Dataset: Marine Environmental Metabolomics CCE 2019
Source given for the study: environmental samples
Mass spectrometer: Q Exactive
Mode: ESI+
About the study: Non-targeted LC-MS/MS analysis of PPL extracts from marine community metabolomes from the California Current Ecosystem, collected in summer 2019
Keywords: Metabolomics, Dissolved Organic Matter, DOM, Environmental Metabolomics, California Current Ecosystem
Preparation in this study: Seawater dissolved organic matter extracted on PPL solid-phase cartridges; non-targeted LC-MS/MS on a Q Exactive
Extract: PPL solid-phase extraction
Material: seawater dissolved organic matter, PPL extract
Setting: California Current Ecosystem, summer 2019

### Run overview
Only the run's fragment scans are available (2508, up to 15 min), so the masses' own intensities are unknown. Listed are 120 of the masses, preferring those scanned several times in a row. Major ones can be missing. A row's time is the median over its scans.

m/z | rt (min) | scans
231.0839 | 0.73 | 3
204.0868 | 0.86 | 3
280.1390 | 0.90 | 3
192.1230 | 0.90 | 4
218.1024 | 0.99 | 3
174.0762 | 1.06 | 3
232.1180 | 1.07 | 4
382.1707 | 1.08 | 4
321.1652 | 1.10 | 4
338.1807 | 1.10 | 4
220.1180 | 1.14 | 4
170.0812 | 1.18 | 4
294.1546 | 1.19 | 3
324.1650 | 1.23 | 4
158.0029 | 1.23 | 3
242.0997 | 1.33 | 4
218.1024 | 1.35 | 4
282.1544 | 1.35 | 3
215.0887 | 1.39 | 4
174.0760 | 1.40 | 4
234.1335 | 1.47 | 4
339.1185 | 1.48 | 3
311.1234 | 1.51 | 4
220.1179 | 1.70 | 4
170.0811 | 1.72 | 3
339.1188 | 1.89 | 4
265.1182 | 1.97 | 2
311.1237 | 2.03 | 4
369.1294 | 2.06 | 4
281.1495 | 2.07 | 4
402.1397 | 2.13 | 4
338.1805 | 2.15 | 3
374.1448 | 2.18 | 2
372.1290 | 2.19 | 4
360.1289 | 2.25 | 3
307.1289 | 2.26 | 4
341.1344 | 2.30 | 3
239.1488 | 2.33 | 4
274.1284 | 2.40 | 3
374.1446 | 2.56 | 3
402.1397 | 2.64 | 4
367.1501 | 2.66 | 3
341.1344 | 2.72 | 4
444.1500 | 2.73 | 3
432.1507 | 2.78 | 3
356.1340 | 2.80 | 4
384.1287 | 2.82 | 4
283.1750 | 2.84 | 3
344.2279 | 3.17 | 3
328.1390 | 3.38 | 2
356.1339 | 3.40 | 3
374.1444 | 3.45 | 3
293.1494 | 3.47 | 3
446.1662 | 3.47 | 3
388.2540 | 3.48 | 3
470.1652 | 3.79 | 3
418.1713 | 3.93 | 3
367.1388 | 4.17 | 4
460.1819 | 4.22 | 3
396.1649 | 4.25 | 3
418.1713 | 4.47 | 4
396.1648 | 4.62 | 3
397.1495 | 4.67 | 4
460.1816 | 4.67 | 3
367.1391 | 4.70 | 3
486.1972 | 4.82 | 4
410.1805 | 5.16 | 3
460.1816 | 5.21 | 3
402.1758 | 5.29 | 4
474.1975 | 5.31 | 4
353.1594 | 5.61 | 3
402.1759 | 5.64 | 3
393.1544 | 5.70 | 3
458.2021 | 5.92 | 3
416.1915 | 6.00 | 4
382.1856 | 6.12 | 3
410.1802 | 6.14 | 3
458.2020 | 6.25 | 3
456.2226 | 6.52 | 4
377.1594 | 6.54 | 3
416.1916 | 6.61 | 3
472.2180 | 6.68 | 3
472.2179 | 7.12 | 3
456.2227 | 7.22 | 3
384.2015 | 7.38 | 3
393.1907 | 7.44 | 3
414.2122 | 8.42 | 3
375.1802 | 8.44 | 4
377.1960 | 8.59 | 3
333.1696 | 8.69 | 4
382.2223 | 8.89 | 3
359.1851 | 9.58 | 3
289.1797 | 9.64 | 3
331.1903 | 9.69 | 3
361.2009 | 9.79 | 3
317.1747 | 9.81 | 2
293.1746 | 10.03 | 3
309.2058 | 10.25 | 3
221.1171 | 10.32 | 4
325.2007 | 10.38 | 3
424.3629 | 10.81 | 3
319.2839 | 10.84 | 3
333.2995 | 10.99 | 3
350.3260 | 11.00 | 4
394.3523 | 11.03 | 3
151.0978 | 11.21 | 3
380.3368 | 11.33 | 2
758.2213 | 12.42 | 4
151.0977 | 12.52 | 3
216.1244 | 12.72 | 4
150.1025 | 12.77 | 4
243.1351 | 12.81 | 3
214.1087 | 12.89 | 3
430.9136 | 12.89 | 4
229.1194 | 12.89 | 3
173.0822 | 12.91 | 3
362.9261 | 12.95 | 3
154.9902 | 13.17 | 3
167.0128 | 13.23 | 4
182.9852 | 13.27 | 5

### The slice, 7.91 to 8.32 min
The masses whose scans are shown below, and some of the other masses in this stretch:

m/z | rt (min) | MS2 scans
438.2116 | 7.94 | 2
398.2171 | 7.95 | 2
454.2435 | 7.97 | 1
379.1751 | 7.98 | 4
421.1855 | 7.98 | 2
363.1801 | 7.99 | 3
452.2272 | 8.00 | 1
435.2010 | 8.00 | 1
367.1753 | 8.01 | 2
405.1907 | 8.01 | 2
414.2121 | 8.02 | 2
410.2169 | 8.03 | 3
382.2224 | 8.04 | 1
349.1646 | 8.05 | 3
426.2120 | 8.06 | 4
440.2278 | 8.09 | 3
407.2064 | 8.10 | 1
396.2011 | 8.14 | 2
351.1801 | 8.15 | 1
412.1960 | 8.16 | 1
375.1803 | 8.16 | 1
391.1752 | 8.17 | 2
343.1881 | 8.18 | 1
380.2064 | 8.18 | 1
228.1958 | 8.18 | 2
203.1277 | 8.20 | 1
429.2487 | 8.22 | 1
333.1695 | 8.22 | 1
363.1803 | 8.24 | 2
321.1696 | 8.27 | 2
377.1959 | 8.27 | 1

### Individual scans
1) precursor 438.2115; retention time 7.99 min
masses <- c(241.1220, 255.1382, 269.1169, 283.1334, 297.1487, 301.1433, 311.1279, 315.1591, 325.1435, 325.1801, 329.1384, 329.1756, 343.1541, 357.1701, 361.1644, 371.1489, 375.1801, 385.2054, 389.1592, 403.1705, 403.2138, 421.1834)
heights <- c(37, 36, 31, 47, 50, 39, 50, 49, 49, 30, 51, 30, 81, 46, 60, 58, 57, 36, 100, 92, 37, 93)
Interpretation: Ion C22H32NO8+, likely [M+NH4]+ of C22H28O8; structure open. (p = 0.97).
Fragment ions:
  241.1220 C16H17O2+
  255.1382 C17H19O2+
  297.1487 C19H21O3+
  301.1433 C18H21O4+
  311.1279 C19H19O4+
  315.1591 C19H23O4+
  325.1435 C20H21O4+
  325.1801 C21H25O3+
  329.1384 C19H21O5+
  329.1756 C20H25O4+
  343.1541 C20H23O5+
  357.1701 C21H25O5+
  361.1644 C20H25O6+
  371.1489 C21H23O6+
  375.1801 C21H27O6+
  389.1592 C21H25O7+

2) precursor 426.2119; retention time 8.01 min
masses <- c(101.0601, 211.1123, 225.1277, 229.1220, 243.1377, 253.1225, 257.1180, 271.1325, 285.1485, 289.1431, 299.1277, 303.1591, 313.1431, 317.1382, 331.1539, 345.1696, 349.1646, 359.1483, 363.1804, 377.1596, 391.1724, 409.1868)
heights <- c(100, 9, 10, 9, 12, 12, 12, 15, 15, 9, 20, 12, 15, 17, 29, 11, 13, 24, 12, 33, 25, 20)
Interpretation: Ion C21H32NO8+, likely [M+NH4]+ of C21H28O8; structure open. (p = 0.99).
Fragment ions:
  101.0601 C5H9O2+
  211.1123 C15H15O+
  225.1277 C16H17O+
  229.1220 C15H17O2+
  243.1377 C16H19O2+
  285.1485 C18H21O3+
  289.1431 C17H21O4+
  299.1277 C18H19O4+
  303.1591 C18H23O4+
  313.1431 C19H21O4+
  317.1382 C18H21O5+
  331.1539 C19H23O5+
  345.1696 C20H25O5+
  349.1646 C19H25O6+
  363.1804 C20H27O6+
  377.1596 C20H25O7+
  409.1868 C21H29O8+

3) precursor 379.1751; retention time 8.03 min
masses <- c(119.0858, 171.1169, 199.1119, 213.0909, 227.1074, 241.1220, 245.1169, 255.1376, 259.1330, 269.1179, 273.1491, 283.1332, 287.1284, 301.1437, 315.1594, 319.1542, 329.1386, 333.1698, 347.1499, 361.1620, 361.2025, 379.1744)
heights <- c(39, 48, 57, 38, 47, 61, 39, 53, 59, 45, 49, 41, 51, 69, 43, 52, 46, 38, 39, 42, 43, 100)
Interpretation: Ion formula C20H27O7+; adduct and structure open. (p = 1.00).
Fragment ions:
  119.0858 C9H11+
  171.1169 C13H15+
  199.1119 C14H15O+
  213.0909 C14H13O2+
  227.1074 C15H15O2+
  241.1220 C16H17O2+
  245.1169 C15H17O3+
  255.1376 C17H19O2+
  259.1330 C16H19O3+
  269.1179 C17H17O3+
  273.1491 C17H21O3+
  283.1332 C18H19O3+
  287.1284 C17H19O4+
  301.1437 C18H21O4+
  315.1594 C19H23O4+
  319.1542 C18H23O5+
  329.1386 C19H21O5+
  333.1698 C19H25O5+
  347.1499 C19H23O6+
  379.1744 precursor

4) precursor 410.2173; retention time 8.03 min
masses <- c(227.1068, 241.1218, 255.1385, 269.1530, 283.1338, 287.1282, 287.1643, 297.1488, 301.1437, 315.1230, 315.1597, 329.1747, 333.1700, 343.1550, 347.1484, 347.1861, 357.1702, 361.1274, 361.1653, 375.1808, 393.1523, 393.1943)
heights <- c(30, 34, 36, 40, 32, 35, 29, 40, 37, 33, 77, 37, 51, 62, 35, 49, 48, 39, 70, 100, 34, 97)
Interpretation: Ion C21H32NO7+, likely [M+NH4]+ of C21H28O7; structure open. (p = 0.99).
Fragment ions:
  283.1338 C18H19O3+
  287.1643 C18H23O3+
  297.1488 C19H21O3+
  301.1437 C18H21O4+
  315.1230 C18H19O5+
  315.1597 C19H23O4+
  329.1747 C20H25O4+
  333.1700 C19H25O5+
  343.1550 C20H23O5+
  347.1484 C19H23O6+
  347.1861 C20H27O5+
  357.1702 C21H25O5+
  361.1653 C20H25O6+
  375.1808 C21H27O6+

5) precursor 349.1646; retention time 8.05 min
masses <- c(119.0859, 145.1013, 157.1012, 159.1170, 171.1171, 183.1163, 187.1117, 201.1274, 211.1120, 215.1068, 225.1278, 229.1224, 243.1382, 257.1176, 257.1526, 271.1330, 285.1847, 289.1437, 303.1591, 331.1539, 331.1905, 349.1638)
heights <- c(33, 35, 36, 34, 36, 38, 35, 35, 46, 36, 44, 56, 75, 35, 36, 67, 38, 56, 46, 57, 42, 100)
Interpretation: Ion formula C19H25O6+; adduct and structure open. (p = 1.00).
Fragment ions:
  119.0859 C9H11+
  145.1013 C11H13+
  157.1012 C12H13+
  159.1170 C12H15+
  171.1171 C13H15+
  183.1163 C14H15+
  187.1117 C13H15O+
  201.1274 C14H17O+
  211.1120 C15H15O+
  215.1068 C14H15O2+
  225.1278 C16H17O+
  229.1224 C15H17O2+
  243.1382 C16H19O2+
  257.1176 C16H17O3+
  271.1330 C17H19O3+
  289.1437 C17H21O4+
  303.1591 C18H23O4+
  331.1539 C19H23O5+
  349.1638 precursor

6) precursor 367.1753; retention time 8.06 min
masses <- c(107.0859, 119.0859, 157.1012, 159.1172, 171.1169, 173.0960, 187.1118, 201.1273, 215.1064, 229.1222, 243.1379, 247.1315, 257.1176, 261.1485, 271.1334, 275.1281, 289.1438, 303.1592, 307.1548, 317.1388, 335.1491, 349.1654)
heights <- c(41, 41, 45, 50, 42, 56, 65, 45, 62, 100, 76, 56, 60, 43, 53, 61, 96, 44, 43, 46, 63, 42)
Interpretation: Ion C19H27O7+, likely [M+H]+ of C19H26O7; structure open. (p = 0.94).
Fragment ions:
  107.0859 C8H11+
  119.0859 C9H11+
  157.1012 C12H13+
  159.1172 C12H15+
  171.1169 C13H15+
  187.1118 C13H15O+
  201.1273 C14H17O+
  215.1064 C14H15O2+
  229.1222 C15H17O2+
  243.1379 C16H19O2+
  257.1176 C16H17O3+
  261.1485 C16H21O3+
  271.1334 C17H19O3+
  275.1281 C16H19O4+
  289.1438 C17H21O4+
  303.1592 C18H23O4+
  307.1548 C17H23O5+
  317.1388 C18H21O5+
  335.1491 C18H23O6+
  349.1654 C19H25O6+

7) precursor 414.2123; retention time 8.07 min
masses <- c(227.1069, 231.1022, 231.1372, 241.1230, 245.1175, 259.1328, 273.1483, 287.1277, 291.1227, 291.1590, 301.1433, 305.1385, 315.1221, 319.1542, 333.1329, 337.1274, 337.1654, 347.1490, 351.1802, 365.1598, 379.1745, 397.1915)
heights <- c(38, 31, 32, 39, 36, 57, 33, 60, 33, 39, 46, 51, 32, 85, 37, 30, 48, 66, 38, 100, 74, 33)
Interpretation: Ion C20H32NO8+, likely [M+NH4]+ of C20H28O8; structure open. (p = 0.98).
Fragment ions:
  227.1069 C15H15O2+
  273.1483 C17H21O3+
  287.1277 C17H19O4+
  291.1590 C17H23O4+
  301.1433 C18H21O4+
  305.1385 C17H21O5+
  319.1542 C18H23O5+
  333.1329 C18H21O6+
  337.1654 C18H25O6+
  347.1490 C19H23O6+
  351.1802 C19H27O6+
  365.1598 C19H25O7+
  379.1745 C20H27O7+

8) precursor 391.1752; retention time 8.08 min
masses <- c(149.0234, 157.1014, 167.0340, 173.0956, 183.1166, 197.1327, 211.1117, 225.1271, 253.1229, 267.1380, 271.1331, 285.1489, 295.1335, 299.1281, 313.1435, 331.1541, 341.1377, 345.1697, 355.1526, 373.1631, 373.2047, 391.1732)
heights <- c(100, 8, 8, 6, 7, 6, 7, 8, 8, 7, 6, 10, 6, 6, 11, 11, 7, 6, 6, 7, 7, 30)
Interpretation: Ion formula C21H27O7+; adduct and structure open. (p = 1.00).
Fragment ions:
  149.0234 C8H5O3+
  157.1014 C12H13+
  167.0340 C8H7O4+
  183.1166 C14H15+
  197.1327 C15H17+
  211.1117 C15H15O+
  225.1271 C16H17O+
  253.1229 C17H17O2+
  267.1380 C18H19O2+
  271.1331 C17H19O3+
  285.1489 C18H21O3+
  295.1335 C19H19O3+
  299.1281 C18H19O4+
  313.1435 C19H21O4+
  331.1541 C19H23O5+
  345.1697 C20H25O5+
  391.1732 precursor

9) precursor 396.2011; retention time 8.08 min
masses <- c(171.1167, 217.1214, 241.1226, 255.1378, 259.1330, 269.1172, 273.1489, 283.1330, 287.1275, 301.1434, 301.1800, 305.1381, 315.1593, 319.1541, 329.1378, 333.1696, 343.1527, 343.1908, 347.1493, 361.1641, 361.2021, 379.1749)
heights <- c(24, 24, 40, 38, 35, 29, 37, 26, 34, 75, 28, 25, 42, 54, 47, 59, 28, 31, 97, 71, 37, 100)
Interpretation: Ion C20H30NO7+, likely [M+NH4]+ of C20H26O7; structure open. (p = 0.97).
Fragment ions:
  171.1167 C13H15+
  255.1378 C17H19O2+
  259.1330 C16H19O3+
  269.1172 C17H17O3+
  273.1489 C17H21O3+
  283.1330 C18H19O3+
  287.1275 C17H19O4+
  301.1434 C18H21O4+
  301.1800 C19H25O3+
  305.1381 C17H21O5+
  315.1593 C19H23O4+
  319.1541 C18H23O5+
  333.1696 C19H25O5+
  347.1493 C19H23O6+
  361.1641 C20H25O6+
  379.1749 C20H27O7+

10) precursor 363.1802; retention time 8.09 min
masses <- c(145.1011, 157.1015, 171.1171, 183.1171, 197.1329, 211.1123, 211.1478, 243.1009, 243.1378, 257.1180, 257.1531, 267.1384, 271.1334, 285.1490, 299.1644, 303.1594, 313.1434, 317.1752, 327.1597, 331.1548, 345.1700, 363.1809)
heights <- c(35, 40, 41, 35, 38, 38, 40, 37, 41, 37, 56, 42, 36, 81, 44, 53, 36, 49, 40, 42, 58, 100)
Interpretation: Ion C20H27O6+, likely [M+H]+ of C20H26O6; structure open. (p = 0.90).
Fragment ions:
  145.1011 C11H13+
  157.1015 C12H13+
  171.1171 C13H15+
  183.1171 C14H15+
  197.1329 C15H17+
  211.1123 C15H15O+
  211.1478 C16H19+
  243.1378 C16H19O2+
  257.1180 C16H17O3+
  257.1531 C17H21O2+
  267.1384 C18H19O2+
  271.1334 C17H19O3+
  285.1490 C18H21O3+
  299.1644 C19H23O3+
  303.1594 C18H23O4+
  313.1434 C19H21O4+
  317.1752 C19H25O4+
  327.1597 C20H23O4+
  331.1548 C19H23O5+
  345.1700 C20H25O5+
  363.1809 precursor

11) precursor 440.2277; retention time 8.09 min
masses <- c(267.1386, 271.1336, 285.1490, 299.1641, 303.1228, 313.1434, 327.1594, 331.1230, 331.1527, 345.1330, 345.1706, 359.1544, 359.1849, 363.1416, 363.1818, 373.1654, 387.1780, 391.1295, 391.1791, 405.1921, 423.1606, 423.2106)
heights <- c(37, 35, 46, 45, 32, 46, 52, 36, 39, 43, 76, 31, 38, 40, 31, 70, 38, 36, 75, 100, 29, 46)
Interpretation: Ion C22H34NO8+, likely [M+NH4]+ of C22H30O8; structure open. (p = 0.98).
Fragment ions:
  299.1641 C19H23O3+
  313.1434 C19H21O4+
  327.1594 C20H23O4+
  345.1330 C19H21O6+
  345.1706 C20H25O5+
  359.1849 C21H27O5+
  363.1818 C20H27O6+
  373.1654 C21H25O6+
  405.1921 C22H29O7+

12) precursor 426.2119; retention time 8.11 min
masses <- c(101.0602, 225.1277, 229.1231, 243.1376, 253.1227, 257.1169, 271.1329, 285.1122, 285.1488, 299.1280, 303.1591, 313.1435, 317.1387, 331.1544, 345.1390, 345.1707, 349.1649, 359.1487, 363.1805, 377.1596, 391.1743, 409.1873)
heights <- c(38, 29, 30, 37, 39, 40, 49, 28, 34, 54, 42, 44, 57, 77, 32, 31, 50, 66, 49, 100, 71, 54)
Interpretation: Ion C21H32NO8+, likely [M+NH4]+ of C21H28O8; structure open. (p = 0.95).
Fragment ions:
  101.0602 C5H9O2+
  225.1277 C16H17O+
  229.1231 C15H17O2+
  243.1376 C16H19O2+
  285.1488 C18H21O3+
  299.1280 C18H19O4+
  303.1591 C18H23O4+
  313.1435 C19H21O4+
  317.1387 C18H21O5+
  331.1544 C19H23O5+
  345.1707 C20H25O5+
  349.1649 C19H25O6+
  359.1487 C20H23O6+
  363.1805 C20H27O6+
  377.1596 C20H25O7+
  409.1873 C21H29O8+

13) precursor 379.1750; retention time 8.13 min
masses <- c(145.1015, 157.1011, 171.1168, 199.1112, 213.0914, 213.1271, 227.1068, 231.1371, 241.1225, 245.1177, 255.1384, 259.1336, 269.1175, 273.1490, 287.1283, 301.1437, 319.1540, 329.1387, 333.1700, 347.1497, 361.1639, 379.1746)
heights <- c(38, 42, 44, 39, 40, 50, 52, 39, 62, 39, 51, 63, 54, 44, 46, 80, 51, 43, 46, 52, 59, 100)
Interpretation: Ion formula C20H27O7+; adduct and structure open. (p = 1.00).
Fragment ions:
  145.1015 C11H13+
  157.1011 C12H13+
  171.1168 C13H15+
  199.1112 C14H15O+
  213.0914 C14H13O2+
  213.1271 C15H17O+
  227.1068 C15H15O2+
  241.1225 C16H17O2+
  245.1177 C15H17O3+
  255.1384 C17H19O2+
  259.1336 C16H19O3+
  269.1175 C17H17O3+
  273.1490 C17H21O3+
  287.1283 C17H19O4+
  301.1437 C18H21O4+
  319.1540 C18H23O5+
  329.1387 C19H21O5+
  333.1700 C19H25O5+
  347.1497 C19H23O6+
  379.1746 precursor

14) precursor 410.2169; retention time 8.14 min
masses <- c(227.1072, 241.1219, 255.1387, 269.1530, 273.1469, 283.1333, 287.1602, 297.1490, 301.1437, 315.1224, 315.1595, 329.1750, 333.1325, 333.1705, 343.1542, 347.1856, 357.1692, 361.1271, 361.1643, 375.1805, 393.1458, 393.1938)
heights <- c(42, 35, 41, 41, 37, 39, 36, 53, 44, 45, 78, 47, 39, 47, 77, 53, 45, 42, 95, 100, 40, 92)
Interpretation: Ion C21H32NO7+, likely [M+NH4]+ of C21H28O7; structure open. (p = 0.98).
Fragment ions:
  283.1333 C18H19O3+
  297.1490 C19H21O3+
  301.1437 C18H21O4+
  315.1224 C18H19O5+
  315.1595 C19H23O4+
  329.1750 C20H25O4+
  333.1705 C19H25O5+
  343.1542 C20H23O5+
  347.1856 C20H27O5+
  357.1692 C21H25O5+
  361.1643 C20H25O6+
  375.1805 C21H27O6+

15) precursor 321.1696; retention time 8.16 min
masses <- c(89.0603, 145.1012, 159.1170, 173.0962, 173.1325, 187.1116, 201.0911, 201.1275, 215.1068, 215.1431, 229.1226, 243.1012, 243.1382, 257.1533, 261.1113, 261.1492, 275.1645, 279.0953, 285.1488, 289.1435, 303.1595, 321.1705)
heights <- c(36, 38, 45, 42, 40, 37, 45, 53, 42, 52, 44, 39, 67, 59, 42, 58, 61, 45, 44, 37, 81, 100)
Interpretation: Ion formula C18H25O5+; adduct and structure open. (p = 0.99).
Fragment ions:
  145.1012 C11H13+
  159.1170 C12H15+
  173.1325 C13H17+
  187.1116 C13H15O+
  201.0911 C13H13O2+
  201.1275 C14H17O+
  215.1068 C14H15O2+
  215.1431 C15H19O+
  229.1226 C15H17O2+
  243.1012 C15H15O3+
  243.1382 C16H19O2+
  257.1533 C17H21O2+
  261.1492 C16H21O3+
  275.1645 C17H23O3+
  285.1488 C18H21O3+
  289.1435 C17H21O4+
  303.1595 C18H23O4+
  321.1705 precursor

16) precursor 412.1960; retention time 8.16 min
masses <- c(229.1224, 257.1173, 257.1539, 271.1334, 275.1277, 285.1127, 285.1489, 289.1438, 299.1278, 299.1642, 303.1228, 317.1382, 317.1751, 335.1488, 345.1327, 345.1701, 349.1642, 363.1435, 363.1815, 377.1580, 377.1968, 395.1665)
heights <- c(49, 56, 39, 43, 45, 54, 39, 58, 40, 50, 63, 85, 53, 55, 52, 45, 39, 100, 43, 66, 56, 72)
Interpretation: Ion C20H30NO8+, likely [M+NH4]+ of C20H26O8; structure open. (p = 0.97).
Fragment ions:
  229.1224 C15H17O2+
  257.1539 C17H21O2+
  271.1334 C17H19O3+
  275.1277 C16H19O4+
  285.1127 C17H17O4+
  285.1489 C18H21O3+
  289.1438 C17H21O4+
  299.1278 C18H19O4+
  299.1642 C19H23O3+
  303.1228 C17H19O5+
  317.1382 C18H21O5+
  317.1751 C19H25O4+
  335.1488 C18H23O6+
  345.1327 C19H21O6+
  349.1642 C19H25O6+
  363.1435 C19H23O7+

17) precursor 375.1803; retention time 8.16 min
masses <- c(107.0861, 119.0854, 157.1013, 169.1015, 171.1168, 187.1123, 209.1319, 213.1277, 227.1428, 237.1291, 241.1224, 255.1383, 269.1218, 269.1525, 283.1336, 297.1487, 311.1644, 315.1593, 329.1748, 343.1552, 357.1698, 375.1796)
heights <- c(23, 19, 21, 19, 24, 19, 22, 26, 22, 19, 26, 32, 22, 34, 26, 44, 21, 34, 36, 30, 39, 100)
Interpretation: Ion formula C21H27O6+; adduct and structure open. (p = 1.00).
Fragment ions:
  107.0861 C8H11+
  119.0854 C9H11+
  157.1013 C12H13+
  169.1015 C13H13+
  171.1168 C13H15+
  187.1123 C13H15O+
  209.1319 C16H17+
  213.1277 C15H17O+
  227.1428 C16H19O+
  241.1224 C16H17O2+
  255.1383 C17H19O2+
  283.1336 C18H19O3+
  297.1487 C19H21O3+
  311.1644 C20H23O3+
  315.1593 C19H23O4+
  329.1748 C20H25O4+
  343.1552 C20H23O5+
  357.1698 C21H25O5+
  375.1796 precursor

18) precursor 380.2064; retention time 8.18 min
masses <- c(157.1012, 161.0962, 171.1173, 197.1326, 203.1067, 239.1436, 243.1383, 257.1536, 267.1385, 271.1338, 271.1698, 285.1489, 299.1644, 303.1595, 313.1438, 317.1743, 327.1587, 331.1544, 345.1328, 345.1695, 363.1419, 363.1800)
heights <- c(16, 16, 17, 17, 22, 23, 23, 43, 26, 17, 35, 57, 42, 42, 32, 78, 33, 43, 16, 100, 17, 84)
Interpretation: Ion C20H30NO6+, likely [M+NH4]+ of C20H26O6; structure open. (p = 1.00).
Fragment ions:
  157.1012 C12H13+
  161.0962 C11H13O+
  171.1173 C13H15+
  197.1326 C15H17+
  203.1067 C13H15O2+
  239.1436 C17H19O+
  243.1383 C16H19O2+
  257.1536 C17H21O2+
  267.1385 C18H19O2+
  271.1338 C17H19O3+
  271.1698 C18H23O2+
  285.1489 C18H21O3+
  299.1644 C19H23O3+
  303.1595 C18H23O4+
  313.1438 C19H21O4+
  317.1743 C19H25O4+
  327.1587 C20H23O4+
  331.1544 C19H23O5+
  345.1695 C20H25O5+
  363.1800 C20H27O6+

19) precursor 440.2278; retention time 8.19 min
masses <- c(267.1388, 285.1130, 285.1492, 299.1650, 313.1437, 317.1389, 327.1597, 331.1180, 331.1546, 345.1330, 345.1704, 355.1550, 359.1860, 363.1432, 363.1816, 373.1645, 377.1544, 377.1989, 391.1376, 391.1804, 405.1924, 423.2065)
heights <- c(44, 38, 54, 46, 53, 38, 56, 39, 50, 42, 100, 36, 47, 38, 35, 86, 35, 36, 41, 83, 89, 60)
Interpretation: Ion C22H34NO8+, likely [M+NH4]+ of C22H30O8; structure open. (p = 0.99).
Fragment ions:
  299.1650 C19H23O3+
  313.1437 C19H21O4+
  327.1597 C20H23O4+
  331.1546 C19H23O5+
  345.1330 C19H21O6+
  345.1704 C20H25O5+
  355.1550 C21H23O5+
  359.1860 C21H27O5+
  363.1816 C20H27O6+
  373.1645 C21H25O6+
  405.1924 C22H29O7+

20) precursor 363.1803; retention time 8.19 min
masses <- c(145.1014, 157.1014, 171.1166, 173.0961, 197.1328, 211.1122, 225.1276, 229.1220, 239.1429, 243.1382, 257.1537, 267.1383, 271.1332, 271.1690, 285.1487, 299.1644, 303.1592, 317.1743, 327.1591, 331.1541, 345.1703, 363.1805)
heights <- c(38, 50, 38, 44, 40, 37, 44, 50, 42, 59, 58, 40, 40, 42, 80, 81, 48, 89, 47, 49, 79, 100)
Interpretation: Ion formula C20H27O6+; adduct and structure open. (p = 1.00).
Fragment ions:
  145.1014 C11H13+
  157.1014 C12H13+
  171.1166 C13H15+
  197.1328 C15H17+
  211.1122 C15H15O+
  225.1276 C16H17O+
  229.1220 C15H17O2+
  239.1429 C17H19O+
  243.1382 C16H19O2+
  257.1537 C17H21O2+
  267.1383 C18H19O2+
  271.1332 C17H19O3+
  271.1690 C18H23O2+
  285.1487 C18H21O3+
  299.1644 C19H23O3+
  303.1592 C18H23O4+
  317.1743 C19H25O4+
  327.1591 C20H23O4+
  331.1541 C19H23O5+
  345.1703 C20H25O5+
  363.1805 precursor

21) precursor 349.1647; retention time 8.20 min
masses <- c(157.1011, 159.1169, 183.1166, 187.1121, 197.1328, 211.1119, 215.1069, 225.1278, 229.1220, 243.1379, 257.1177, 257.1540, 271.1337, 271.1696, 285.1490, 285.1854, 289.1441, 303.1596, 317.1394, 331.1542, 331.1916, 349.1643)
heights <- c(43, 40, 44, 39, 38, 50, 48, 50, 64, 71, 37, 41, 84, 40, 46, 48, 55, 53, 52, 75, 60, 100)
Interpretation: Ion formula C19H25O6+; adduct and structure open. (p = 1.00).
Fragment ions:
  157.1011 C12H13+
  159.1169 C12H15+
  183.1166 C14H15+
  187.1121 C13H15O+
  197.1328 C15H17+
  211.1119 C15H15O+
  215.1069 C14H15O2+
  225.1278 C16H17O+
  229.1220 C15H17O2+
  243.1379 C16H19O2+
  257.1177 C16H17O3+
  257.1540 C17H21O2+
  271.1337 C17H19O3+
  271.1696 C18H23O2+
  285.1490 C18H21O3+
  289.1441 C17H21O4+
  303.1596 C18H23O4+
  317.1394 C18H21O5+
  331.1542 C19H23O5+
  349.1643 precursor

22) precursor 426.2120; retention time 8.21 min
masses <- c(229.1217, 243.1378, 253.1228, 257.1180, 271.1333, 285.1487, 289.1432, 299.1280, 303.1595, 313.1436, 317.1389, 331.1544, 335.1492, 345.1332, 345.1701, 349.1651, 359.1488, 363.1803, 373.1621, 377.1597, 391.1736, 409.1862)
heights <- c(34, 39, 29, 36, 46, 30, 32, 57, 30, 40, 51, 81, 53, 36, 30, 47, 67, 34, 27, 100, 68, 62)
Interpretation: Ion C21H32NO8+, likely [M+NH4]+ of C21H28O8; structure open. (p = 0.95).
Fragment ions:
  229.1217 C15H17O2+
  243.1378 C16H19O2+
  285.1487 C18H21O3+
  289.1432 C17H21O4+
  299.1280 C18H19O4+
  303.1595 C18H23O4+
  313.1436 C19H21O4+
  317.1389 C18H21O5+
  331.1544 C19H23O5+
  335.1492 C18H23O6+
  345.1332 C19H21O6+
  345.1701 C20H25O5+
  349.1651 C19H25O6+
  359.1488 C20H23O6+
  363.1803 C20H27O6+
  377.1597 C20H25O7+
  409.1862 C21H29O8+

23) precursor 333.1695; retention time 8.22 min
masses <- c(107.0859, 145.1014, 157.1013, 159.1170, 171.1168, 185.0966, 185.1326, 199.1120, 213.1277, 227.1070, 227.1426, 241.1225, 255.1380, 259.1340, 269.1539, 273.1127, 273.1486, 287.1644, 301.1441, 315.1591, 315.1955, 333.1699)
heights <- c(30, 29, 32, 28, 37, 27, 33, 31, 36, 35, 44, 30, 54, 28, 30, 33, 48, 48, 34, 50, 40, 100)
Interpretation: Ion formula C19H25O5+; adduct and structure open. (p = 1.00).
Fragment ions:
  107.0859 C8H11+
  145.1014 C11H13+
  157.1013 C12H13+
  159.1170 C12H15+
  171.1168 C13H15+
  185.0966 C13H13O+
  185.1326 C14H17+
  199.1120 C14H15O+
  213.1277 C15H17O+
  227.1070 C15H15O2+
  227.1426 C16H19O+
  241.1225 C16H17O2+
  255.1380 C17H19O2+
  259.1340 C16H19O3+
  269.1539 C18H21O2+
  273.1127 C16H17O4+
  273.1486 C17H21O3+
  287.1644 C18H23O3+
  301.1441 C18H21O4+
  315.1591 C19H23O4+
  333.1699 precursor

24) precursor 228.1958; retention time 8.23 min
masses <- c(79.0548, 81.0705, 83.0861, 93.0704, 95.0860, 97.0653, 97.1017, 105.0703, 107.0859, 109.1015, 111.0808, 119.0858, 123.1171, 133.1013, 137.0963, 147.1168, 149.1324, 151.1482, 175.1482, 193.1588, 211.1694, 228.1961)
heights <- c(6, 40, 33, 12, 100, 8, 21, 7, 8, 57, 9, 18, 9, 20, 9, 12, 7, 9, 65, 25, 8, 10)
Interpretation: Ion formula C13H26NO2+; adduct and structure open. (p = 1.00). Class: Fatty Acyls.
Fragment ions:
  79.0548 C6H7+
  81.0705 C6H9+
  83.0861 C6H11+
  93.0704 C7H9+
  95.0860 C7H11+
  97.0653 C6H9O+
  97.1017 C7H13+
  105.0703 C8H9+
  107.0859 C8H11+
  109.1015 C8H13+
  111.0808 C7H11O+
  119.0858 C9H11+
  123.1171 C9H15+
  133.1013 C10H13+
  147.1168 C11H15+
  149.1324 C11H17+
  151.1482 C11H19+
  175.1482 C13H19+
  193.1588 C13H21O+
  211.1694 C13H23O2+
  228.1961 precursor

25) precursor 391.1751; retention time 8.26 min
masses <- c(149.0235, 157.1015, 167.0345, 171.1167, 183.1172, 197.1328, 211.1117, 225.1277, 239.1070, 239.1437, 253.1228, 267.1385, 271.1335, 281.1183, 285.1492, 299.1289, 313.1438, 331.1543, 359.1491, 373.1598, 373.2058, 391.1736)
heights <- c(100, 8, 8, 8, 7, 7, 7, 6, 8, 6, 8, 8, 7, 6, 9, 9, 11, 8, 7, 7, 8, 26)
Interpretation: Ion formula C21H27O7+; adduct and structure open. (p = 1.00).
Fragment ions:
  149.0235 C8H5O3+
  157.1015 C12H13+
  167.0345 C8H7O4+
  171.1167 C13H15+
  183.1172 C14H15+
  197.1328 C15H17+
  211.1117 C15H15O+
  225.1277 C16H17O+
  239.1070 C16H15O2+
  239.1437 C17H19O+
  253.1228 C17H17O2+
  267.1385 C18H19O2+
  271.1335 C17H19O3+
  281.1183 C18H17O3+
  285.1492 C18H21O3+
  299.1289 C18H19O4+
  313.1438 C19H21O4+
  331.1543 C19H23O5+
  359.1491 C20H23O6+
  391.1736 precursor

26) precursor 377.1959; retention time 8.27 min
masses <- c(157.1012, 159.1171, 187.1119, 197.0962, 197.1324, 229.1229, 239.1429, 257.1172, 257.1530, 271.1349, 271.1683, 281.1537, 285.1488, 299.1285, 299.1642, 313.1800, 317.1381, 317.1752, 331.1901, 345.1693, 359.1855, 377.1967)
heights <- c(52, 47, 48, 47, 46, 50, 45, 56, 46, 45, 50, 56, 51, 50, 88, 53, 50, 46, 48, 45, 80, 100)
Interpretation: Ion formula C21H29O6+; adduct and structure open. (p = 1.00).
Fragment ions:
  157.1012 C12H13+
  159.1171 C12H15+
  187.1119 C13H15O+
  197.0962 C14H13O+
  197.1324 C15H17+
  229.1229 C15H17O2+
  239.1429 C17H19O+
  257.1172 C16H17O3+
  281.1537 C19H21O2+
  285.1488 C18H21O3+
  299.1285 C18H19O4+
  299.1642 C19H23O3+
  313.1800 C20H25O3+
  317.1381 C18H21O5+
  317.1752 C19H25O4+
  331.1901 C20H27O4+
  345.1693 C20H25O5+
  359.1855 C21H27O5+
  377.1967 precursor

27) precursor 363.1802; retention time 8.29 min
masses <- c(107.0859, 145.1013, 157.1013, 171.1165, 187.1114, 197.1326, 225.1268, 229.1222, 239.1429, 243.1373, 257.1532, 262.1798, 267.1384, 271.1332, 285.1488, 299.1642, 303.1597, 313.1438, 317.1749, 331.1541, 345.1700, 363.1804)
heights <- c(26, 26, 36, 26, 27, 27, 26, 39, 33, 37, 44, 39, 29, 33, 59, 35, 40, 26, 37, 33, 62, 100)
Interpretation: Ion formula C20H27O6+; adduct and structure open. (p = 1.00).
Fragment ions:
  107.0859 C8H11+
  145.1013 C11H13+
  157.1013 C12H13+
  171.1165 C13H15+
  187.1114 C13H15O+
  197.1326 C15H17+
  225.1268 C16H17O+
  229.1222 C15H17O2+
  239.1429 C17H19O+
  257.1532 C17H21O2+
  267.1384 C18H19O2+
  271.1332 C17H19O3+
  285.1488 C18H21O3+
  299.1642 C19H23O3+
  303.1597 C18H23O4+
  313.1438 C19H21O4+
  317.1749 C19H25O4+
  331.1541 C19H23O5+
  345.1700 C20H25O5+
  363.1804 precursor

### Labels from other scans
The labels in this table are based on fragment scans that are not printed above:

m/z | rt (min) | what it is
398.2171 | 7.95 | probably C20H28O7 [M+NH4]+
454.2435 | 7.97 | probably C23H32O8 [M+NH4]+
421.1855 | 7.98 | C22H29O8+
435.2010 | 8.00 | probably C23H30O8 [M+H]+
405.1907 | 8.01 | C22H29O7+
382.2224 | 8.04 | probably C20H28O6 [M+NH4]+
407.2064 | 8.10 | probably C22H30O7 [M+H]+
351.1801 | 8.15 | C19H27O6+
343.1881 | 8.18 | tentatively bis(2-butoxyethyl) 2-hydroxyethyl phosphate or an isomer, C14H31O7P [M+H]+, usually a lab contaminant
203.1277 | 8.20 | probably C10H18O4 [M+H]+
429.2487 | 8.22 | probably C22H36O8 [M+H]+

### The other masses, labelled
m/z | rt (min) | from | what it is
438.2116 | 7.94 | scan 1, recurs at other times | probably C22H28O8 [M+NH4]+ (perhaps background, or a peak's tail)
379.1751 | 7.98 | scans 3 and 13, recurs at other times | C20H27O7+ (perhaps background, or a peak's tail)
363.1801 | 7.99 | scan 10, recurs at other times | probably C20H26O6 [M+H]+ (perhaps background, or a peak's tail)
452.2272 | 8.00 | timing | probably [M+NH4]+ of the molecule that gives 435.2010 (C23H30O8)
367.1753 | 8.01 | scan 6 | probably C19H26O7 [M+H]+
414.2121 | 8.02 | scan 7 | probably C20H28O8 [M+NH4]+
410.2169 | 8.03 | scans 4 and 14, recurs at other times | probably C21H28O7 [M+NH4]+ (perhaps background, or a peak's tail)
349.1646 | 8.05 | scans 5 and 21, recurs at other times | C19H25O6+ (perhaps background, or a peak's tail)
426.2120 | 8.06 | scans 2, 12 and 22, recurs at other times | probably C21H28O8 [M+NH4]+ (perhaps background, or a peak's tail)
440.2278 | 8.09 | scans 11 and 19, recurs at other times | probably C22H30O8 [M+NH4]+ (perhaps background, or a peak's tail)
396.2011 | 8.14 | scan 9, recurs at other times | probably C20H26O7 [M+NH4]+ (perhaps background, or a peak's tail)
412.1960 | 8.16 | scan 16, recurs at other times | probably C20H26O8 [M+NH4]+ (perhaps background, or a peak's tail)
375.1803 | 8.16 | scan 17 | C21H27O6+
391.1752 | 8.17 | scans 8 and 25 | C21H27O7+
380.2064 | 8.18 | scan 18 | probably C20H26O6 [M+NH4]+
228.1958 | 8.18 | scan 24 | C13H26NO2+
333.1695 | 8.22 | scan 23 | C19H25O5+
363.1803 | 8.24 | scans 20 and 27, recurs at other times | C20H27O6+ (perhaps background, or a peak's tail)
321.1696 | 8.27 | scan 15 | C18H25O5+
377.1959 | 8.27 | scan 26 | C21H29O6+

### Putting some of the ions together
- At 8.00 min, 2 masses probably come from one molecule, C23H30O8: 435.2010 [M+H]+ and 452.2272 [M+NH4]+.